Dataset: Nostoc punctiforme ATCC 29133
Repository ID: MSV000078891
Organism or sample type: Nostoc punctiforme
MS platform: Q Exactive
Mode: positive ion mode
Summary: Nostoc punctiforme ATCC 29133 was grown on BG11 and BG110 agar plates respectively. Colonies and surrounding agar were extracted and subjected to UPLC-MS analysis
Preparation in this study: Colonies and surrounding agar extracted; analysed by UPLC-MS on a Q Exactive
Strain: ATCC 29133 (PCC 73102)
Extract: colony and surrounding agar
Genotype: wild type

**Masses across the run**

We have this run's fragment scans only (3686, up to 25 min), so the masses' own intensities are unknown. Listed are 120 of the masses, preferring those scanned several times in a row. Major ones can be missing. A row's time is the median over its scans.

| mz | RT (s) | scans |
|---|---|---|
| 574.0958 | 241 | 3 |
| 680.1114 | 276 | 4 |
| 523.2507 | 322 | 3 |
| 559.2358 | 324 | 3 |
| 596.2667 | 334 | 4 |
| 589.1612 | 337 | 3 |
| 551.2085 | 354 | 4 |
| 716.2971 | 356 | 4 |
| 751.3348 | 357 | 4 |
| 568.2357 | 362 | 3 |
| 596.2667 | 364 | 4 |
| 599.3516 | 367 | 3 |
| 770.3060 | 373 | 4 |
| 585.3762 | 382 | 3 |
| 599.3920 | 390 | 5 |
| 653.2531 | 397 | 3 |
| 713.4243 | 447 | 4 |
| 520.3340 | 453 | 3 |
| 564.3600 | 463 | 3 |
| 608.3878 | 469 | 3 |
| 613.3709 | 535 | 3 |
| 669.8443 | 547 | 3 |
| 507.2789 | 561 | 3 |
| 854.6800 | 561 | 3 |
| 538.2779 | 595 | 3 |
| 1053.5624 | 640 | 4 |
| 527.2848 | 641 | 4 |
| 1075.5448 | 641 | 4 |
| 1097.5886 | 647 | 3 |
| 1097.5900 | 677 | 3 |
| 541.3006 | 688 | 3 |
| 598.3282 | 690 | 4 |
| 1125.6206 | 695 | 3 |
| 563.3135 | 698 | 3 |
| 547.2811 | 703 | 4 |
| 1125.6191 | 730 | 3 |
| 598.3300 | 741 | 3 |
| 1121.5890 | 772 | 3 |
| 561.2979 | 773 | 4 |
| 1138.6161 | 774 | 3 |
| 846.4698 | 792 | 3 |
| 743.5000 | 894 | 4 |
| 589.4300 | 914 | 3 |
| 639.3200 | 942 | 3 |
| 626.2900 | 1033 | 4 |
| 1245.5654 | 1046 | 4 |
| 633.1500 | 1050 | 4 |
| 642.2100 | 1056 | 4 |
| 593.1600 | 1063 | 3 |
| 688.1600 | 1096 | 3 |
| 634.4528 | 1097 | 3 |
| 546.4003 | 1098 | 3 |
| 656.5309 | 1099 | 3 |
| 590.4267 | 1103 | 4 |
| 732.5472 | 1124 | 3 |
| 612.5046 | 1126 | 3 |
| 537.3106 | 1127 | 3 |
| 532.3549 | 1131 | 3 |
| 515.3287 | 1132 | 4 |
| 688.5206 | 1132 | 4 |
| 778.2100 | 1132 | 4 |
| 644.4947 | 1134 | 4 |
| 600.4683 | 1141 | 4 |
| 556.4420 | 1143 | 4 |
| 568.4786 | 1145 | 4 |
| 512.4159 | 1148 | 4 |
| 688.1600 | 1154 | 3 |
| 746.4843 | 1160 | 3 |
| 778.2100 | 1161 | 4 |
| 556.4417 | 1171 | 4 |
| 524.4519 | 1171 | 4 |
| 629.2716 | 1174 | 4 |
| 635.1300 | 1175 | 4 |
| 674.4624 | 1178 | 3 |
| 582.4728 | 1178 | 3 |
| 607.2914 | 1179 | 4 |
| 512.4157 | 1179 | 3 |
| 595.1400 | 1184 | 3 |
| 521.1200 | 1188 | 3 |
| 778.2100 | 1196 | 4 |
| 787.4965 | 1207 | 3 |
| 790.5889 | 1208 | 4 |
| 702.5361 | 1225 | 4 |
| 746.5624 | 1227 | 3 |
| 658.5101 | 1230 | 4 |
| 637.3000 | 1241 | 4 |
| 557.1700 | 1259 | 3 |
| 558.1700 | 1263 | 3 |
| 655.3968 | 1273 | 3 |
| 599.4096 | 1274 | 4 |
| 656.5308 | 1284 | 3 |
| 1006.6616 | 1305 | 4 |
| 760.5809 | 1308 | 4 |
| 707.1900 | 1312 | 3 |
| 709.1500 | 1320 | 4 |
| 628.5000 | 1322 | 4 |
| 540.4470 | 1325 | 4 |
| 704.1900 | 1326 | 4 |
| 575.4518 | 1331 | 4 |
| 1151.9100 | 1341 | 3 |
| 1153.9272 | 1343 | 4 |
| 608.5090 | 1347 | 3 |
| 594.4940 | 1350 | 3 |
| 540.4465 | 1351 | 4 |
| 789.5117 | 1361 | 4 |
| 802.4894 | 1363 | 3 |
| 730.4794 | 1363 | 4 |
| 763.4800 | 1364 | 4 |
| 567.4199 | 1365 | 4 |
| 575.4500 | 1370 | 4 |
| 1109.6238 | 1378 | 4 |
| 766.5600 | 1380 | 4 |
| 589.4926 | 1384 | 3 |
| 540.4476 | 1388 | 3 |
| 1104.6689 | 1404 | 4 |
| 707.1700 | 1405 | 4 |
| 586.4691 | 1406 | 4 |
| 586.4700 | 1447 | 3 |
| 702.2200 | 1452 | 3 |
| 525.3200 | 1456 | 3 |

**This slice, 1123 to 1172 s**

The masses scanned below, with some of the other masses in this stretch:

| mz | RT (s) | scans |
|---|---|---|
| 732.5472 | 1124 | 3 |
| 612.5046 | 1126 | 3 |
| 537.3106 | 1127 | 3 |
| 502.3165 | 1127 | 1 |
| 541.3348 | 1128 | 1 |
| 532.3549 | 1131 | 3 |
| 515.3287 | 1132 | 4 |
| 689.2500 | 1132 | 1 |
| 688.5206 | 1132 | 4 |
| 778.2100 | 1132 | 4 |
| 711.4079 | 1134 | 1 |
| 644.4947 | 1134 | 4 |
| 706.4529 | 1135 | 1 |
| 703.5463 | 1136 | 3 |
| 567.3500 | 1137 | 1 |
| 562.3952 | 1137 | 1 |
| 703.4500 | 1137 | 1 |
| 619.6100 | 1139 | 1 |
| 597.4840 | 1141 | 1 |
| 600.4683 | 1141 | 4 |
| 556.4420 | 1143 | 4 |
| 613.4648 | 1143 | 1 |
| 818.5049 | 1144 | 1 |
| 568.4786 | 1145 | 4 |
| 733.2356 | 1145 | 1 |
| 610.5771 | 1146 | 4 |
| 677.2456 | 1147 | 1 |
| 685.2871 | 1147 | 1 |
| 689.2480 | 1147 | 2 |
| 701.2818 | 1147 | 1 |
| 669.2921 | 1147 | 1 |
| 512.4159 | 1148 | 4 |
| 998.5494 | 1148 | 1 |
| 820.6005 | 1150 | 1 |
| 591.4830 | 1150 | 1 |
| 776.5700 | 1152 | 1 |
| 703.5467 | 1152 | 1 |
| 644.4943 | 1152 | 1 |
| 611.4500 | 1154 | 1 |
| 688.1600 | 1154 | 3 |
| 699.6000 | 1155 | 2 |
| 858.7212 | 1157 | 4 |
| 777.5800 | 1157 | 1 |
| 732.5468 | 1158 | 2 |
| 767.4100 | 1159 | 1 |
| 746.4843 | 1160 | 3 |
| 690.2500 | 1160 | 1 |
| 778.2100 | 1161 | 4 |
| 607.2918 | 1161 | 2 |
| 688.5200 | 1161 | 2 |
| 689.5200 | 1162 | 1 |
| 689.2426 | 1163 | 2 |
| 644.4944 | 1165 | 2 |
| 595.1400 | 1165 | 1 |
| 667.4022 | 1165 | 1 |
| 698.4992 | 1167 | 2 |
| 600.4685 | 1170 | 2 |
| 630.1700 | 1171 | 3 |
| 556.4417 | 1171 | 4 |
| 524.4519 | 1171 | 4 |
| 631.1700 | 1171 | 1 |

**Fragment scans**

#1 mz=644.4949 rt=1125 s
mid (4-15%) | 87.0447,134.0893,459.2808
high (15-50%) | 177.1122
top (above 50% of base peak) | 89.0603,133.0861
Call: C32H70NO11+; most likely C32H66O11 as [M+NH4]+. No structure assigned. Confidence 0.89. Class: Organooxygen compounds.
Chance of each structure for C32H66O11 [M+NH4]+: 0.37 CCCCCCCCCCCCOCCOCCOCCOCCOCCOCCOCCOCCOCCOCCO; 0.06 CC(C)CC(C)CC(CC(C)C)OCCOCCOCCOCCOCCOCCOCCOCCOCCOCCO; 0.04 CCCCCCCCCCC(C)OCCOCCOCCOCCOCCOCCOCCOCCOCCOCCO (in silico); 0.53 something else
Fragment ions: 87.0447 C4H7O2+; 89.0603 C4H9O2+; 133.0861 C6H13O3+; 177.1122 C8H17O4+; 459.2808 C20H43O11+ loss of C12H27N

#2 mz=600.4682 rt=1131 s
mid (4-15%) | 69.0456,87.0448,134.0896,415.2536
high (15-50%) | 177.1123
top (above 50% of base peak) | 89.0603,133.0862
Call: [M+NH4]+ of C30H62O10; probably Polidocanol, CCCCCCCCCCCCOCCOCCOCCOCCOCCOCCOCCOCCOCCO or a near isomer. Confidence 0.85.
Fragment ions: 87.0448 C4H7O2+; 89.0603 C4H9O2+; 133.0862 C6H13O3+; 177.1123 C8H17O4+; 415.2536 C18H39O10+ loss of C12H27N

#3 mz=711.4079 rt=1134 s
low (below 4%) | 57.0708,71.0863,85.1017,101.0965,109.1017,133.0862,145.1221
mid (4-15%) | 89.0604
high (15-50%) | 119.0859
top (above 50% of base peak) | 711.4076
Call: Candidate ion formulas, none certain: C36H59N2O12+ 0.14. Fragments with one fitting formula: 119.0859 C9H11+, 109.1017 C8H13+, 101.0965 C6H13O+, 89.0604 C4H9O2+, 85.1017 C6H13+, 71.0863 C5H11+, 57.0708 C4H9+. Possible markers: 89.0604 (polyethylene glycol unit).

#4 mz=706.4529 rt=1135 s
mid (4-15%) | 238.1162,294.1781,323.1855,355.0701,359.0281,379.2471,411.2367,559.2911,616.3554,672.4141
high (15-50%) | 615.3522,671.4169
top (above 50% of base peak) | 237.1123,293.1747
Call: Tentative composition C39H64NO10+. Confidence 0.61.
Fragment ions: 237.1123 C13H17O4+; 293.1747 C17H25O4+; 323.1855 C18H27O5+; 671.4169 C39H59O9+ loss of H2O + NH3; 672.4141 C38H58NO9+

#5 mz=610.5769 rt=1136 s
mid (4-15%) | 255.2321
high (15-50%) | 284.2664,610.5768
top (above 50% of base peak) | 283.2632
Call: Tentative composition C38H76NO4+. Confidence 0.82.
Chance of each structure for C38H76NO4 [M]+: 0.36 bis(2-hexadecanoyloxyethyl)-dimethylazanium, CCCCCCCCCCCCCCCC(=O)OCC[N+](C)(C)CCOC(=O)CCCCCCCCCCCCCCC; 0.64 something else
Fragment ions: 255.2321 C16H31O2+; 283.2632 C18H35O2+; 610.5768 C38H76NO4+ (precursor)

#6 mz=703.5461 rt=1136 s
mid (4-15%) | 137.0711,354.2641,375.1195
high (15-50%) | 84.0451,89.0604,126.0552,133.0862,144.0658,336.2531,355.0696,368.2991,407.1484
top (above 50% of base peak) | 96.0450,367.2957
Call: Candidate ion formulas, none certain: C38H75N2O9+ 0.18. Fragments with one fitting formula: 144.0658 C6H10NO3+, 96.0450 C5H6NO+, 89.0604 C4H9O2+, 84.0451 C4H6NO+. Possible markers: 89.0604 (polyethylene glycol unit), 84.0451 (glutamate or glutamine fragment).

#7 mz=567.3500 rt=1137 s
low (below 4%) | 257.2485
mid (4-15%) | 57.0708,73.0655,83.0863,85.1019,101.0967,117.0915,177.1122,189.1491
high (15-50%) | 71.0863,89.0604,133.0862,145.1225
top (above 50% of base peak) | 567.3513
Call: Candidate ion formulas, none certain: C26H51N2O11+ 0.18. Fragments with one fitting formula: 117.0915 C6H13O2+, 101.0967 C6H13O+, 89.0604 C4H9O2+, 85.1019 C6H13+, 83.0863 C6H11+, 73.0655 C4H9O+, 71.0863 C5H11+, 57.0708 C4H9+. Possible markers: 89.0604 (polyethylene glycol unit).

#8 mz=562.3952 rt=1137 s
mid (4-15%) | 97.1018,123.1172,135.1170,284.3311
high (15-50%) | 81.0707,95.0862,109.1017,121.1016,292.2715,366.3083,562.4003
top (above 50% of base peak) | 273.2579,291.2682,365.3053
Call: Fragments with one fitting formula: 135.1170 C10H15+, 123.1172 C9H15+, 121.1016 C9H13+, 109.1017 C8H13+, 97.1018 C7H13+, 95.0862 C7H11+, 81.0707 C6H9+.

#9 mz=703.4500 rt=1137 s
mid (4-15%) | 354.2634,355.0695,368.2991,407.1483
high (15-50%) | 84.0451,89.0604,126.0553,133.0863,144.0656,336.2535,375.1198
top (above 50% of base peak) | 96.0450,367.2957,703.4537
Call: Fragments with one fitting formula: 144.0656 C6H10NO3+, 96.0450 C5H6NO+, 89.0604 C4H9O2+, 84.0451 C4H6NO+. Possible markers: 89.0604 (polyethylene glycol unit), 84.0451 (glutamate or glutamine fragment).

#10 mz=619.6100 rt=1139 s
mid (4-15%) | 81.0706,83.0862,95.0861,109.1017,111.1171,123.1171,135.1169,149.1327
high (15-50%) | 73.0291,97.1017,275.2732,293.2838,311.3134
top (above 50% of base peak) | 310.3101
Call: Tentative composition C40H79N2O2+. Confidence 0.80. Class: Fatty Acyls.
Fragment ions: 73.0291 C3H5O2+; 81.0706 C6H9+; 83.0862 C6H11+; 95.0861 C7H11+; 97.1017 C7H13+; 109.1017 C8H13+; 111.1171 C8H15+; 123.1171 C9H15+; 135.1169 C10H15+; 149.1327 C11H17+; 275.2732 C20H35+; 293.2838 C20H37O+

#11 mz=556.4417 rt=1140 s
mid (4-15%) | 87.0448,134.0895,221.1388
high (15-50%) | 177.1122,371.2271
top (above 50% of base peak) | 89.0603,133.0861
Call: [M+NH4]+ of C28H58O9; a weak lead is Octaethylene glycol monododecyl ether, CCCCCCCCCCCCOCCOCCOCCOCCOCCOCCOCCOCCO or something close to it. Confidence 0.58. Class: Organooxygen compounds.
Fragment ions: 87.0448 C4H7O2+; 89.0603 C4H9O2+; 133.0861 C6H13O3+; 177.1122 C8H17O4+; 221.1388 C10H21O5+

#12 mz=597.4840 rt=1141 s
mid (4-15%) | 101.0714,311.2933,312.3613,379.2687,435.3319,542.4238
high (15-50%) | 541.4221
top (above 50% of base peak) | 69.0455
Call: Tentative composition C37H66NaO4+. This ion alone may not settle the call. Some main peaks are unassigned, so the spectrum may be mixed.

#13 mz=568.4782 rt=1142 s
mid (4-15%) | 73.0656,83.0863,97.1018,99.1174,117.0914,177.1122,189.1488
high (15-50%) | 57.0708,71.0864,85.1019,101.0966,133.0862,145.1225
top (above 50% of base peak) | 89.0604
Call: [M+NH4]+ of C30H62O8; a weak lead is CCCCCCCCCCCCOCCOCCOCCOCCOCCOCCOCCOCCCC or something close to it. Confidence 0.60. Class: Organooxygen compounds.
Fragment ions: 57.0708 C4H9+; 71.0864 C5H11+; 73.0656 C4H9O+; 83.0863 C6H11+; 85.1019 C6H13+; 97.1018 C7H13+; 99.1174 C7H15+; 101.0966 C6H13O+; 117.0914 C6H13O2+; 145.1225 C8H17O2+; 189.1488 C10H21O3+

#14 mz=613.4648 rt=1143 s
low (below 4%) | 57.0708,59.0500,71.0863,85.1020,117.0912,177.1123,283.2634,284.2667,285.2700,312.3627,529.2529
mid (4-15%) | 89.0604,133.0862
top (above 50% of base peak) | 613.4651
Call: Fragments with one fitting formula: 89.0604 C4H9O2+, 85.1020 C6H13+, 71.0863 C5H11+, 59.0500 C3H7O+, 57.0708 C4H9+. Possible markers: 89.0604 (polyethylene glycol unit).

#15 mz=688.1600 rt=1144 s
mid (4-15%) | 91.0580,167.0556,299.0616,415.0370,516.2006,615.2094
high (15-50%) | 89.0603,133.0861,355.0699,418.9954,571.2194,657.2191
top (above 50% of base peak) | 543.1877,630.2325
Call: Likely siloxane background ion. This scan alone may not settle the call. Confidence 0.89.

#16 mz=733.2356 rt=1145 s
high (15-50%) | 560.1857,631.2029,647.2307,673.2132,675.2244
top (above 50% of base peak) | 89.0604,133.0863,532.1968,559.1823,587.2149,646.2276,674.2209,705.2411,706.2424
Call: Neutral losses: CO to 705.2411. Fragments with one fitting formula: 89.0604 C4H9O2+. Possible markers: 89.0604 (polyethylene glycol unit).

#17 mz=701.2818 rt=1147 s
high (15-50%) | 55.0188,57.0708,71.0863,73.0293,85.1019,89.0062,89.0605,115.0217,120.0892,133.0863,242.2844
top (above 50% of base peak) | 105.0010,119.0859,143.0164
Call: Fragments with one fitting formula: 119.0859 C9H11+, 89.0605 C4H9O2+, 85.1019 C6H13+, 73.0293 C3H5O2+, 71.0863 C5H11+, 57.0708 C4H9+, 55.0188 C3H3O+. Possible markers: 89.0605 (polyethylene glycol unit).

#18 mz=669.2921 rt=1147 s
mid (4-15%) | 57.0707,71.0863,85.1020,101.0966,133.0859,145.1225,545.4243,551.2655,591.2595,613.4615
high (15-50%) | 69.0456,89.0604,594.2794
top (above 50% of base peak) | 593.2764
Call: Tentative composition C37H41N4O8+.

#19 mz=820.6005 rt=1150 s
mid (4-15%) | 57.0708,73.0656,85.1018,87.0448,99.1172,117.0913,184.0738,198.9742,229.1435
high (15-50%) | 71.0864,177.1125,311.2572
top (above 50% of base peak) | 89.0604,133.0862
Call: C40H86NO15+; most likely C40H82O15 as [M+NH4]+. No structure assigned. Confidence 0.86.
Fragment ions: 57.0708 C4H9+; 71.0864 C5H11+; 73.0656 C4H9O+; 85.1018 C6H13+; 87.0448 C4H7O2+; 89.0604 C4H9O2+; 99.1172 C7H15+; 117.0913 C6H13O2+; 133.0862 C6H13O3+; 177.1125 C8H17O4+; 229.1435 C12H21O4+

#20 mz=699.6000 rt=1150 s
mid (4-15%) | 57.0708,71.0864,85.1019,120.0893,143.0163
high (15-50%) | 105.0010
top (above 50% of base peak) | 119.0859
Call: Tentative composition C42H83O5S+. Confidence 0.52.
Chance of each structure for C42H82O5S [M+H]+: 0.15 octadecyl 3-(3-octadecoxy-3-oxopropyl)sulfinylpropanoate, CCCCCCCCCCCCCCCCCCOC(=O)CCS(=O)CCC(=O)OCCCCCCCCCCCCCCCCCC; 0.05 CCCCCCCCCCCCCCCCCCOC(=O)CCSCCC(=O)OCCCCCCCCCCCCCCCCCCO (in silico); 0.80 something else
Fragment ions: 57.0708 C4H9+; 71.0864 C5H11+; 85.1019 C6H13+; 105.0010 C3H5O2S+; 119.0859 C9H11+; 143.0163 C6H7O2S+

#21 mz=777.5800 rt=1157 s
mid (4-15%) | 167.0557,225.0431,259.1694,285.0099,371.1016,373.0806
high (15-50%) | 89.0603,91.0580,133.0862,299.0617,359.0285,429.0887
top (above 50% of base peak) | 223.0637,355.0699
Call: Tentative composition C38H82NO14+. The selected precursor is its M+1 isotope peak.

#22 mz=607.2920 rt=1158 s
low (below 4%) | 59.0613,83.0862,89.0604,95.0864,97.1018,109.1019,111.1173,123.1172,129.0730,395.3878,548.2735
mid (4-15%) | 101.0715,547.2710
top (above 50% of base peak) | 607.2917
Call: Neutral losses: C2H4O2 to 547.2710. Fragments with one fitting formula: 123.1172 C9H15+, 111.1173 C8H15+, 109.1019 C8H13+, 101.0715 C4H9N2O+, 97.1018 C7H13+, 95.0864 C7H11+, 89.0604 C4H9O2+, 83.0862 C6H11+, 59.0613 C2H7N2+.

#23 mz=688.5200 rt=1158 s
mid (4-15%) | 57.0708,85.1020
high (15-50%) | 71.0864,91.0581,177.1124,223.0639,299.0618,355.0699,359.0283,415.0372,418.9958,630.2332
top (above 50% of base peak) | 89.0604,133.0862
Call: Tentative composition C34H74NO12+. Confidence 0.65.
Chance of each structure for C34H70O12 [M+NH4]+: 0.15 CCCCCCCCCCCCOCCOCCOCCOCCOCCOCCOCCOCCOCCOCCOCCO; 0.85 something else
Fragment ions: 57.0708 C4H9+; 71.0864 C5H11+; 85.1020 C6H13+; 89.0604 C4H9O2+; 133.0862 C6H13O3+; 177.1124 C8H17O4+

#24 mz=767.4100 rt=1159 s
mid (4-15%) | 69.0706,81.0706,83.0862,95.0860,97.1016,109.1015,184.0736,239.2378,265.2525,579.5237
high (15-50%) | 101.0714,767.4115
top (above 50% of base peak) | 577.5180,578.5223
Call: Fragments with one fitting formula: 109.1015 C8H13+, 101.0714 C4H9N2O+, 95.0860 C7H11+, 81.0706 C6H9+.

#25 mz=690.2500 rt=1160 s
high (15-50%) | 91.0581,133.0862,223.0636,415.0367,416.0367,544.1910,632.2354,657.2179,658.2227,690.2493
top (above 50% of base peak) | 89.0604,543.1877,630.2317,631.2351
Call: Neutral losses: C2H4O2 to 630.2317. Fragments with one fitting formula: 89.0604 C4H9O2+. Possible markers: 89.0604 (polyethylene glycol unit).

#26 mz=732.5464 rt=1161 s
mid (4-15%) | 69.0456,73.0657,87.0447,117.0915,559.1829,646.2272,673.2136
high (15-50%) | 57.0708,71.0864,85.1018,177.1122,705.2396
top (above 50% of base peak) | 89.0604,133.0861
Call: C36H78NO13+; most likely C36H74O13 as [M+NH4]+. No structure assigned. Confidence 0.83. Class: Organooxygen compounds.
Chance of each structure for C36H74O13 [M+NH4]+: 0.44 CCCCCCCCCCCCOCCOCCOCCOCCOCCOCCOCCOCCOCCOCCOCCOCCO; 0.04 CCCCCCCCOCCOCCOCCOCCOCCOCCOCCOCCOCCOCCOCCOCCOCCCC; 0.04 CCCCCCCOCCOCCOCCOCCOCCOCCOCCOCCOCCOCCOCCOCCOCCCCC; 0.03 CCCCCCOCCOCCOCCOCCOCCOCCOCCOCCOCCOCCOCCOCCOCCCCCC; 0.45 something else
Fragment ions: 57.0708 C4H9+; 71.0864 C5H11+; 73.0657 C4H9O+; 85.1018 C6H13+; 87.0447 C4H7O2+; 89.0604 C4H9O2+; 117.0915 C6H13O2+; 133.0861 C6H13O3+; 177.1122 C8H17O4+

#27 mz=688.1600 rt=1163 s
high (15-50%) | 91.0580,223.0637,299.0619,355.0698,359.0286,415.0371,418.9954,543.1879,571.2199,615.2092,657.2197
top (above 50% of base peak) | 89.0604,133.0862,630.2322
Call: Likely siloxane background ion. This scan alone may not settle the call. Confidence 0.92.

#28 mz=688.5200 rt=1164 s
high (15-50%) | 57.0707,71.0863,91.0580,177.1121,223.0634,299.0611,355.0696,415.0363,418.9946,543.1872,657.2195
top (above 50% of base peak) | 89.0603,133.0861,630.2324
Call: [M+NH4]+ of C34H70O12; a weak lead is CCCCCCCCCCCCOCCOCCOCCOCCOCCOCCOCCOCCOCCOCCOCCO or something close to it.

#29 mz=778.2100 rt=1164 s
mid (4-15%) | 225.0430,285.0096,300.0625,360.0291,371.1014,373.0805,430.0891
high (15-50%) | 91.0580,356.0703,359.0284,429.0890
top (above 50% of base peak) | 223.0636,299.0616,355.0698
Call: Likely siloxane background ion. Confidence 0.95.

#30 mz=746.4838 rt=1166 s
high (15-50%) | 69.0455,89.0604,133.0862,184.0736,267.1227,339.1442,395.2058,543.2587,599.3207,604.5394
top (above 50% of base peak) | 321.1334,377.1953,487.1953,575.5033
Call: Fragments with one fitting formula: 89.0604 C4H9O2+, 69.0455 C3H5N2+. Possible markers: 89.0604 (polyethylene glycol unit).

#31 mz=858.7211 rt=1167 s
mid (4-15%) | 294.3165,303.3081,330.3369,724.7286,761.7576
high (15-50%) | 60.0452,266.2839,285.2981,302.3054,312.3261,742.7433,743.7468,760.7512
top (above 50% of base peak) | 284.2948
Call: Fragments with one fitting formula: 60.0452 C2H6NO+.

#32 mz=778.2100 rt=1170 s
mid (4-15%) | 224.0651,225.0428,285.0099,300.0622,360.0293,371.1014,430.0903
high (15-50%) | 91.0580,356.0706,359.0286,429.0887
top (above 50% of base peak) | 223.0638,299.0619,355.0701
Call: Likely siloxane background ion. Confidence 0.95.

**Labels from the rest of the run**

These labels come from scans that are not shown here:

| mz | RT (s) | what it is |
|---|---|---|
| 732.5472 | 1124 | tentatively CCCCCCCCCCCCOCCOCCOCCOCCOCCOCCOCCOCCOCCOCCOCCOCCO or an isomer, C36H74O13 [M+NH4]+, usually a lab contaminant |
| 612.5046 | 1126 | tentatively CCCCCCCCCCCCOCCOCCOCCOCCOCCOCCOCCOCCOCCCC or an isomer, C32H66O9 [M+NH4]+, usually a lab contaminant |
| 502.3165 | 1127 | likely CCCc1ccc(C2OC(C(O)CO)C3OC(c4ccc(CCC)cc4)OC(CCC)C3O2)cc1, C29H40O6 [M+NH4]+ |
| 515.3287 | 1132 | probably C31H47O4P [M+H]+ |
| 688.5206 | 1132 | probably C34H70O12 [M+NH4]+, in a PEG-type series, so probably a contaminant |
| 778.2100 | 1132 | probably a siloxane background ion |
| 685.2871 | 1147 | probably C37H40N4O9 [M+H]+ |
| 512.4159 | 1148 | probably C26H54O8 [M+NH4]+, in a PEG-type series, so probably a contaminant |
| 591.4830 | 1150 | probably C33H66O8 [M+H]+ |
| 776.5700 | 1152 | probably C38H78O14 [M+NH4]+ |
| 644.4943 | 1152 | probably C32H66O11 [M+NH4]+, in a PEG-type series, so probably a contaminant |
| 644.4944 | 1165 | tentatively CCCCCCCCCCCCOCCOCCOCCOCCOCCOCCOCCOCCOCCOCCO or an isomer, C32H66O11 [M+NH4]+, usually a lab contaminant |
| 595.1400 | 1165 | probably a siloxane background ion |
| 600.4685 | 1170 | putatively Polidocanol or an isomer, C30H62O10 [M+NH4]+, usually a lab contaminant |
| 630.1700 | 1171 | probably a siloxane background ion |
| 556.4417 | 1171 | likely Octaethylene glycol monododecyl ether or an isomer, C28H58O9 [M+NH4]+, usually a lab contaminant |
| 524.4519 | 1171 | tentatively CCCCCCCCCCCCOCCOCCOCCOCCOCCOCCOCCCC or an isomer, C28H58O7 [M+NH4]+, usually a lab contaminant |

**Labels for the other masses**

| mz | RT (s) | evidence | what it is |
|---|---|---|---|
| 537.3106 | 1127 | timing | probably [M+Na]+ of the molecule that gives 515.3287 (C31H47O4P) |
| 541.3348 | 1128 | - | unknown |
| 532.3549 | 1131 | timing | probably [M+NH4]+ of the molecule that gives 515.3287 (C31H47O4P) |
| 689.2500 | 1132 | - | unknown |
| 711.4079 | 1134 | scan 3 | unknown |
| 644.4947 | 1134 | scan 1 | probably C32H66O11 [M+NH4]+, in a PEG-type series, so probably a contaminant |
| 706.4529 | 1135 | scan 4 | tentatively C39H64NO10+ |
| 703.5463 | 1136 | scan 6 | unknown |
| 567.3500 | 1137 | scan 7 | unknown |
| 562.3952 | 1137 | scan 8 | unknown |
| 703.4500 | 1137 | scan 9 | unknown |
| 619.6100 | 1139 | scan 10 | tentatively C40H79N2O2+ |
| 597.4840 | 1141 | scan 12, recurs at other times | tentatively C37H66NaO4+ (the spectrum may be mixed) (perhaps background, or a peak's tail) |
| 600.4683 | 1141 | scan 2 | likely Polidocanol or an isomer, C30H62O10 [M+NH4]+, usually a lab contaminant |
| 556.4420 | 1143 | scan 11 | tentatively Octaethylene glycol monododecyl ether or an isomer, C28H58O9 [M+NH4]+, usually a lab contaminant |
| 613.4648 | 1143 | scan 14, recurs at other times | unknown (perhaps background, or a peak's tail) |
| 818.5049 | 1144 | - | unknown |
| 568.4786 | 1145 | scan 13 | tentatively CCCCCCCCCCCCOCCOCCOCCOCCOCCOCCOCCOCCCC or an isomer, C30H62O8 [M+NH4]+, usually a lab contaminant |
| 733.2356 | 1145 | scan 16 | unknown |
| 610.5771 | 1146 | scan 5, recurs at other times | tentatively C38H76NO4+ (perhaps background, or a peak's tail) |
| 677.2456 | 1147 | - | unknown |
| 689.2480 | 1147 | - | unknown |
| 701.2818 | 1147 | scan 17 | unknown |
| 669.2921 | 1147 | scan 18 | tentatively C37H41N4O8+ |
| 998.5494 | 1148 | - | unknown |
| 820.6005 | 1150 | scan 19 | probably C40H82O15 [M+NH4]+, in a PEG-type series, so probably a contaminant |
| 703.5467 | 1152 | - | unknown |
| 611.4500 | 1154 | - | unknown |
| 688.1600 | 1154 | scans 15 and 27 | probably a siloxane background ion |
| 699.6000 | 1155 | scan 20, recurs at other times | tentatively C42H83O5S+ (perhaps background, or a peak's tail) |
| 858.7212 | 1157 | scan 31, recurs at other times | unknown (perhaps background, or a peak's tail) |
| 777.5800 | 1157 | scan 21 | perhaps an isotope peak of C38H82NO14+ |
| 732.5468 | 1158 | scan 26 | probably C36H74O13 [M+NH4]+, in a PEG-type series, so probably a contaminant |
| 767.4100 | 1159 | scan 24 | unknown |
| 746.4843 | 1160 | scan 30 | unknown |
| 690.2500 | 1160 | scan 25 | unknown |
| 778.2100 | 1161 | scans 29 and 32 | probably a siloxane background ion |
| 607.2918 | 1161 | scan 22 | unknown |
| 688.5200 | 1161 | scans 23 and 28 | tentatively CCCCCCCCCCCCOCCOCCOCCOCCOCCOCCOCCOCCOCCOCCOCCO or an isomer, C34H70O12 [M+NH4]+, usually a lab contaminant |
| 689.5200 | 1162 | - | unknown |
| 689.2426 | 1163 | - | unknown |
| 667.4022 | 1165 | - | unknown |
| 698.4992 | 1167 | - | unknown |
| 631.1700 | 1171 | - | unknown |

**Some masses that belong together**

- At 1132 s, 3 masses probably come from one molecule, C31H47O4P: 515.3287 [M+H]+, 537.3106 [M+Na]+ and 532.3549 [M+NH4]+.